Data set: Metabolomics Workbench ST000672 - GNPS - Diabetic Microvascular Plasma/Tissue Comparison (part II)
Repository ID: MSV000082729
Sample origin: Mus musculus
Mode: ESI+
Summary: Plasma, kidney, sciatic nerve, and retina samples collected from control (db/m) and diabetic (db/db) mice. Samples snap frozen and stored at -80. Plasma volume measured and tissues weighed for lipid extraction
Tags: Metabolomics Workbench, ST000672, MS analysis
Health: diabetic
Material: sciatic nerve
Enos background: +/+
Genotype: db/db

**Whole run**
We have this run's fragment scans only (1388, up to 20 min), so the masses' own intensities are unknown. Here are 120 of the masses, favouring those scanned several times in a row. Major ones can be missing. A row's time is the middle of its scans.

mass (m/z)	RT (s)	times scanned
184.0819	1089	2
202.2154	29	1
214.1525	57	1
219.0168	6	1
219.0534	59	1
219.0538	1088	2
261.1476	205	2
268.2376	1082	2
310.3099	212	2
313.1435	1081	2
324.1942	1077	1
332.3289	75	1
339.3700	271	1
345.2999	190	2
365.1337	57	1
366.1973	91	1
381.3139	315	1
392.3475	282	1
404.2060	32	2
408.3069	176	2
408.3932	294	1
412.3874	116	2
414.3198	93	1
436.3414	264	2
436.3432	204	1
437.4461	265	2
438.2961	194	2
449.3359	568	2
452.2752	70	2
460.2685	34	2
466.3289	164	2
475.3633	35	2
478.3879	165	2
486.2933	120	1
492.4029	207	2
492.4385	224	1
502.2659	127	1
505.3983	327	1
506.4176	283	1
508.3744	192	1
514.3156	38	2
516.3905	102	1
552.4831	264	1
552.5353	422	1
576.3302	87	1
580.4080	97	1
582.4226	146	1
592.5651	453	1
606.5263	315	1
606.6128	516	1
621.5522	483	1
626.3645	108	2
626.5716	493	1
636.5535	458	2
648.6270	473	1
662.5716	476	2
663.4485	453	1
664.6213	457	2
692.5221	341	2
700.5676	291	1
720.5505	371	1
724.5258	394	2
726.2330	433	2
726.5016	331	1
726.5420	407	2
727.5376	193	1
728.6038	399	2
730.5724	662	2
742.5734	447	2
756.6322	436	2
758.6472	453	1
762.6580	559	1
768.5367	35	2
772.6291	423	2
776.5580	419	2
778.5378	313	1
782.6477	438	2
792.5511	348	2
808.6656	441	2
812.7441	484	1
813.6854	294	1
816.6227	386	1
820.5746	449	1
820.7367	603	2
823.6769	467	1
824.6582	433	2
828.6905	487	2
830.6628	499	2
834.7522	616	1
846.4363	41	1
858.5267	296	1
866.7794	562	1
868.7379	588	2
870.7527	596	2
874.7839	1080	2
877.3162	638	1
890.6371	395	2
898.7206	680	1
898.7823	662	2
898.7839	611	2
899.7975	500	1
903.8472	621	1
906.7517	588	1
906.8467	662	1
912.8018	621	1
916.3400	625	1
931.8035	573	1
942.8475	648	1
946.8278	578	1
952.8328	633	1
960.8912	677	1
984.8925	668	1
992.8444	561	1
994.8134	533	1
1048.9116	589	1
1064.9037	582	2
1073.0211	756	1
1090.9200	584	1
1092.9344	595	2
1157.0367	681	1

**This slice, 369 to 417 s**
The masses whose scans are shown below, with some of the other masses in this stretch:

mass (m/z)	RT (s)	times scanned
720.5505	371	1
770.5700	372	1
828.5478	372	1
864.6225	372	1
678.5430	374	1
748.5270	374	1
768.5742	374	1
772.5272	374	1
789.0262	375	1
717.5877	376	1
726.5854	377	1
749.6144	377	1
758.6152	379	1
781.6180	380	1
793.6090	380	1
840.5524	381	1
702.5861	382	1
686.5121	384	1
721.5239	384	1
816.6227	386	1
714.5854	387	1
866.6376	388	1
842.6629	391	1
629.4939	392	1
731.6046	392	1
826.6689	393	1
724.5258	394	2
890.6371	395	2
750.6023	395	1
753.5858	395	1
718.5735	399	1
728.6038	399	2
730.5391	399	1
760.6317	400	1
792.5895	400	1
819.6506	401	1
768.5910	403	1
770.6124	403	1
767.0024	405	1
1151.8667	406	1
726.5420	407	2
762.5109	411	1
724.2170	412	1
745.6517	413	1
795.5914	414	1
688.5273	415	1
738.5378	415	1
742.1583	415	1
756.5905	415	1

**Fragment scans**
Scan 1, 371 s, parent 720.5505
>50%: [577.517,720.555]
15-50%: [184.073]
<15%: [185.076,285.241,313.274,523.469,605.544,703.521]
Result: The ion is C39H79NO8P+. Estimated probability 0.98. Likely class: Glycerophospholipids.
Peak assignments:
m/z 720.555 C39H79NO8P+ precursor
m/z 577.517 C37H69O4+
m/z 184.073 C5H15NO4P+

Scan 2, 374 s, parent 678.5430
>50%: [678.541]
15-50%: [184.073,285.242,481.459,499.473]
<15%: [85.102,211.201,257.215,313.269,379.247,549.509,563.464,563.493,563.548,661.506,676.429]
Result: ether phosphatidylcholine; PC O-29:0; C37H76NO7P; [M+H]+. Sum composition; the individual chains are not resolved.
Peak assignments:
m/z 678.541 C37H77NO7P+ precursor
m/z 499.473 C31H63O4+
m/z 481.459 C31H61O3+
m/z 285.242 C17H33O3+
m/z 184.073 C5H15NO4P+
m/z 85.102 C6H13+

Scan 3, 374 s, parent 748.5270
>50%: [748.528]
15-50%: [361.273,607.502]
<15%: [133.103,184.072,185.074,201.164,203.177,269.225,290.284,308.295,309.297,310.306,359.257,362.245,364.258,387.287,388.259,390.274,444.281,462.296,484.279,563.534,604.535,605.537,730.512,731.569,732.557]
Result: The ion is C43H75NO7P+. Estimated probability 0.98. Likely class: Glycerophospholipids.
Peak assignments:
m/z 748.528 C43H75NO7P+ precursor
m/z 462.296 C23H45NO6P+
m/z 388.259 C24H36O4+•
m/z 362.245 C18H37NO4P+
m/z 361.273 C23H37O3+
m/z 359.257 C23H35O3+
m/z 308.295 C20H38NO+
m/z 290.284 C20H36N+
m/z 269.225 C20H29+

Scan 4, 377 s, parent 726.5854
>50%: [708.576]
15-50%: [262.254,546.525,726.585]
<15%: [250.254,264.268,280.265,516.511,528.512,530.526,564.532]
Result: Ion C42H80NO8+, likely [M+H]+ of C42H79NO8; structure open. Estimated probability 0.99.
Peak assignments:
m/z 726.585 C42H80NO8+ precursor
m/z 708.576 C42H78NO7+ (loss of H2O)
m/z 564.532 C36H70NO3+
m/z 546.525 C36H68NO2+
m/z 262.254 C18H32N+

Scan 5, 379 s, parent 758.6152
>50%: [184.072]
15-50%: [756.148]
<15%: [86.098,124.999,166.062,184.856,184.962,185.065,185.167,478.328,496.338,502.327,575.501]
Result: Ion C42H85N3O6P+, likely [M+NH4]+ of C42H81N2O6P; structure open. Estimated probability 0.81.
Peak assignments:
m/z 124.999 C2H6O4P+

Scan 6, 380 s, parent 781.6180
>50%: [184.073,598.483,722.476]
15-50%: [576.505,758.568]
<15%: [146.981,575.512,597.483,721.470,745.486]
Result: The ion is C45H86N2O6P+. Estimated probability 0.97.
Peak assignments:
m/z 184.073 C5H15NO4P+

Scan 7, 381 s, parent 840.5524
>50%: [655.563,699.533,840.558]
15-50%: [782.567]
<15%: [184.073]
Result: Formula only (level 4): ion C49H79NO8P+; adduct uncertain.
Peak assignments:
m/z 840.558 C49H79NO8P+ precursor
m/z 655.563 C43H75O4+
m/z 184.073 C5H15NO4P+

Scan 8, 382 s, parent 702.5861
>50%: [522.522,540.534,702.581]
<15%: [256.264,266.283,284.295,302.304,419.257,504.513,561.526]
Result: Precursor loses C6H10O5 to 540.534, C6H12O6 to 522.522.

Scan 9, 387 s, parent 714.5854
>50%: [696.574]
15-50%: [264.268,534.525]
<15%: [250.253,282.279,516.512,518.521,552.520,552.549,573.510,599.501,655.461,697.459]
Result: [M+H]+ of HexCer 18:1;O2/17:0, C41H79NO8 (rule-based lipid annotation).
Peak assignments:
m/z 696.574 C41H78NO7+ (loss of H2O)
m/z 599.501 C39H67O4+
m/z 534.525 C35H68NO2+
m/z 516.512 C35H66NO+
m/z 264.268 C18H34N+
m/z 250.253 C17H32N+

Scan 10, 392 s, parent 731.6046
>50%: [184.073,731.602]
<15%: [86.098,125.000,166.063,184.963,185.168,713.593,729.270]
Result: [M+H]+ of SM 36:1;O2, C41H83N2O6P (rule-based lipid annotation). Only the total of carbons and double bonds is known.
Peak assignments:
m/z 731.602 C41H84N2O6P+ precursor
m/z 713.593 C41H82N2O5P+ (loss of H2O)
m/z 184.073 C5H15NO4P+
m/z 125.000 C2H6O4P+

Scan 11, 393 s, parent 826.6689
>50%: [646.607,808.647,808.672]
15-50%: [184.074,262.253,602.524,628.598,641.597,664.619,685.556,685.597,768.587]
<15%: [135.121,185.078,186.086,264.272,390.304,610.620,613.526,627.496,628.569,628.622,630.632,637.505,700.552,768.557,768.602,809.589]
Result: Precursor loses C6H10O5 to 664.619, C6H12O6 to 646.607.

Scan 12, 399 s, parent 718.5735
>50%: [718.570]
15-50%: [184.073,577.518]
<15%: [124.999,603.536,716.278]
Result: Lipid: PC O-32:1 (C40H80NO7P, [M+H]+).
Peak assignments:
m/z 718.570 C40H81NO7P+ precursor
m/z 577.518 C37H69O4+
m/z 184.073 C5H15NO4P+

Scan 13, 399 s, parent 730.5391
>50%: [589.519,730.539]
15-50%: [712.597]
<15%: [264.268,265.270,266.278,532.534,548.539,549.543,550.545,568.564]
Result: phosphatidylethanolamine; PE 35:2; C40H76NO8P; [M+H]+. Sum composition; the individual chains are not resolved.
Peak assignments:
m/z 730.539 C40H77NO8P+ precursor
m/z 589.519 C38H69O4+
m/z 264.268 C18H34N+

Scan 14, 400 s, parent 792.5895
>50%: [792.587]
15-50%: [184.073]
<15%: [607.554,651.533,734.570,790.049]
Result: [M+H]+ of PC O-38:6, C46H82NO7P (rule-based lipid annotation).
Peak assignments:
m/z 792.587 C46H83NO7P+ precursor
m/z 184.073 C5H15NO4P+

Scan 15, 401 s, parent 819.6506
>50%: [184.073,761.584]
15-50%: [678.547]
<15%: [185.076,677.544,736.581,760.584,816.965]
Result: Ion formula probably C45H90N2O8P+.

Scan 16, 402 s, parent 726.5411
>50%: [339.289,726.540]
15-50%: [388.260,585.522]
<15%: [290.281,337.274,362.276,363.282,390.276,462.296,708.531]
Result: Ion C41H77NO7P+, likely [M+H]+ of C41H76NO7P; structure open. Estimated probability 0.99.
Peak assignments:
m/z 726.540 C41H77NO7P+ precursor
m/z 708.531 C41H75NO6P+ (loss of H2O)
m/z 585.522 C39H69O3+
m/z 462.296 C23H45NO6P+
m/z 390.276 C20H41NO4P+
m/z 388.260 C20H39NO4P+
m/z 339.289 C21H39O3+
m/z 337.274 C21H37O3+

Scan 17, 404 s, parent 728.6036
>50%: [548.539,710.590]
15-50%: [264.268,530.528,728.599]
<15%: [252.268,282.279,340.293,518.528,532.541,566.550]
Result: hexosylceramide; HexCer 18:1;O2/18:0; C42H81NO8; [M+H]+. Double-bond positions are not determined.
Peak assignments:
m/z 728.599 C42H82NO8+ precursor
m/z 710.590 C42H80NO7+ (loss of H2O)
m/z 566.550 C36H72NO3+
m/z 548.539 C36H70NO2+
m/z 530.528 C36H68NO+
m/z 282.279 C18H36NO+
m/z 264.268 C18H34N+
m/z 252.268 C17H34N+

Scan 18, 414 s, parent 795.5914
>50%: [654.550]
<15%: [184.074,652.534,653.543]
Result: Ion formula probably C44H84NaO10+. This ion alone may not settle the call.

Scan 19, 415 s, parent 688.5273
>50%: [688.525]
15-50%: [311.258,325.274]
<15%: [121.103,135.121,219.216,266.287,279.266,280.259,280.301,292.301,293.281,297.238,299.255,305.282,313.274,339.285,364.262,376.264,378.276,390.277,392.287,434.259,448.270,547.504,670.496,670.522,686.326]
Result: Ion C38H75NO7P+, likely [M+H]+ of C38H74NO7P; structure open. Estimated probability 1.00.
Peak assignments:
m/z 688.525 C38H75NO7P+ precursor
m/z 390.277 C20H41NO4P+
m/z 378.276 C19H41NO4P+
m/z 325.274 C20H37O3+
m/z 313.274 C19H37O3+
m/z 311.258 C19H35O3+
m/z 292.301 C20H38N+
m/z 280.301 C19H38N+

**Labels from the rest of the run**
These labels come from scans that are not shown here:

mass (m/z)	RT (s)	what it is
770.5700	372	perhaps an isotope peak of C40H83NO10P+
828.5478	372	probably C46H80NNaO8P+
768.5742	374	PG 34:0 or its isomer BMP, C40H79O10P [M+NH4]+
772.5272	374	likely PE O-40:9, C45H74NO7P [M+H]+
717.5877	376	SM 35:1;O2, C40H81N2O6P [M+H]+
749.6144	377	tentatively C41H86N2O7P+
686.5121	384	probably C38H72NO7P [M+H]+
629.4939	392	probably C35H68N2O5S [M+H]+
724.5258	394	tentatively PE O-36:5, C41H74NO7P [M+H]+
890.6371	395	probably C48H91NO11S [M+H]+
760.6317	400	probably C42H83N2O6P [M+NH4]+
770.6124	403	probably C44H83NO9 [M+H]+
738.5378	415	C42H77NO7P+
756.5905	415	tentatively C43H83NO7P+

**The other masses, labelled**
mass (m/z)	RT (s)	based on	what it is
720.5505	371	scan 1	C39H79NO8P+
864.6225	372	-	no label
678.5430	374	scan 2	PC O-29:0, C37H76NO7P [M+H]+
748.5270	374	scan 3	C43H75NO7P+
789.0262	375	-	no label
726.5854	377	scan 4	probably C42H79NO8 [M+H]+
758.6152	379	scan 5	probably C42H81N2O6P [M+NH4]+
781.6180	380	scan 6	C45H86N2O6P+
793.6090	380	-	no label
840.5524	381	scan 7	C49H79NO8P+
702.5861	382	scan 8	no label
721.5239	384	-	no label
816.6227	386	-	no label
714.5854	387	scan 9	HexCer 18:1;O2/17:0, C41H79NO8 [M+H]+
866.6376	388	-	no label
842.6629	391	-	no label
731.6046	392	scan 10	SM 36:1;O2, C41H83N2O6P [M+H]+
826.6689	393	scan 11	no label
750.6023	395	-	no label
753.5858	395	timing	probably [M+Na]+ of the molecule that gives 731.6046 (SM 36:1;O2)
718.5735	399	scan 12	PC O-32:1, C40H80NO7P [M+H]+
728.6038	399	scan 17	HexCer 18:1;O2/18:0, C42H81NO8 [M+H]+
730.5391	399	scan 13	PE 35:2, C40H76NO8P [M+H]+
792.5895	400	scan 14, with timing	PC O-38:6, C46H82NO7P [M+H]+, though it may just be [M+Na]+ of the molecule that gives 770.6124 (C44H83NO9)
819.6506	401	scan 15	perhaps an isotope peak of C45H90N2O8P+
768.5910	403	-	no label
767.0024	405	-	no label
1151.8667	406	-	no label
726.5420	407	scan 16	probably C41H76NO7P [M+H]+
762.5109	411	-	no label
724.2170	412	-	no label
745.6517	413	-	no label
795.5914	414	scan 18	tentatively C44H84NaO10+
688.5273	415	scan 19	probably C38H74NO7P [M+H]+
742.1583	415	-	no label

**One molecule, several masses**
- At 392 s, 2 masses probably come from one molecule, SM 36:1;O2 (C41H83N2O6P): 731.6046 [M+H]+ and 753.5858 [M+Na]+.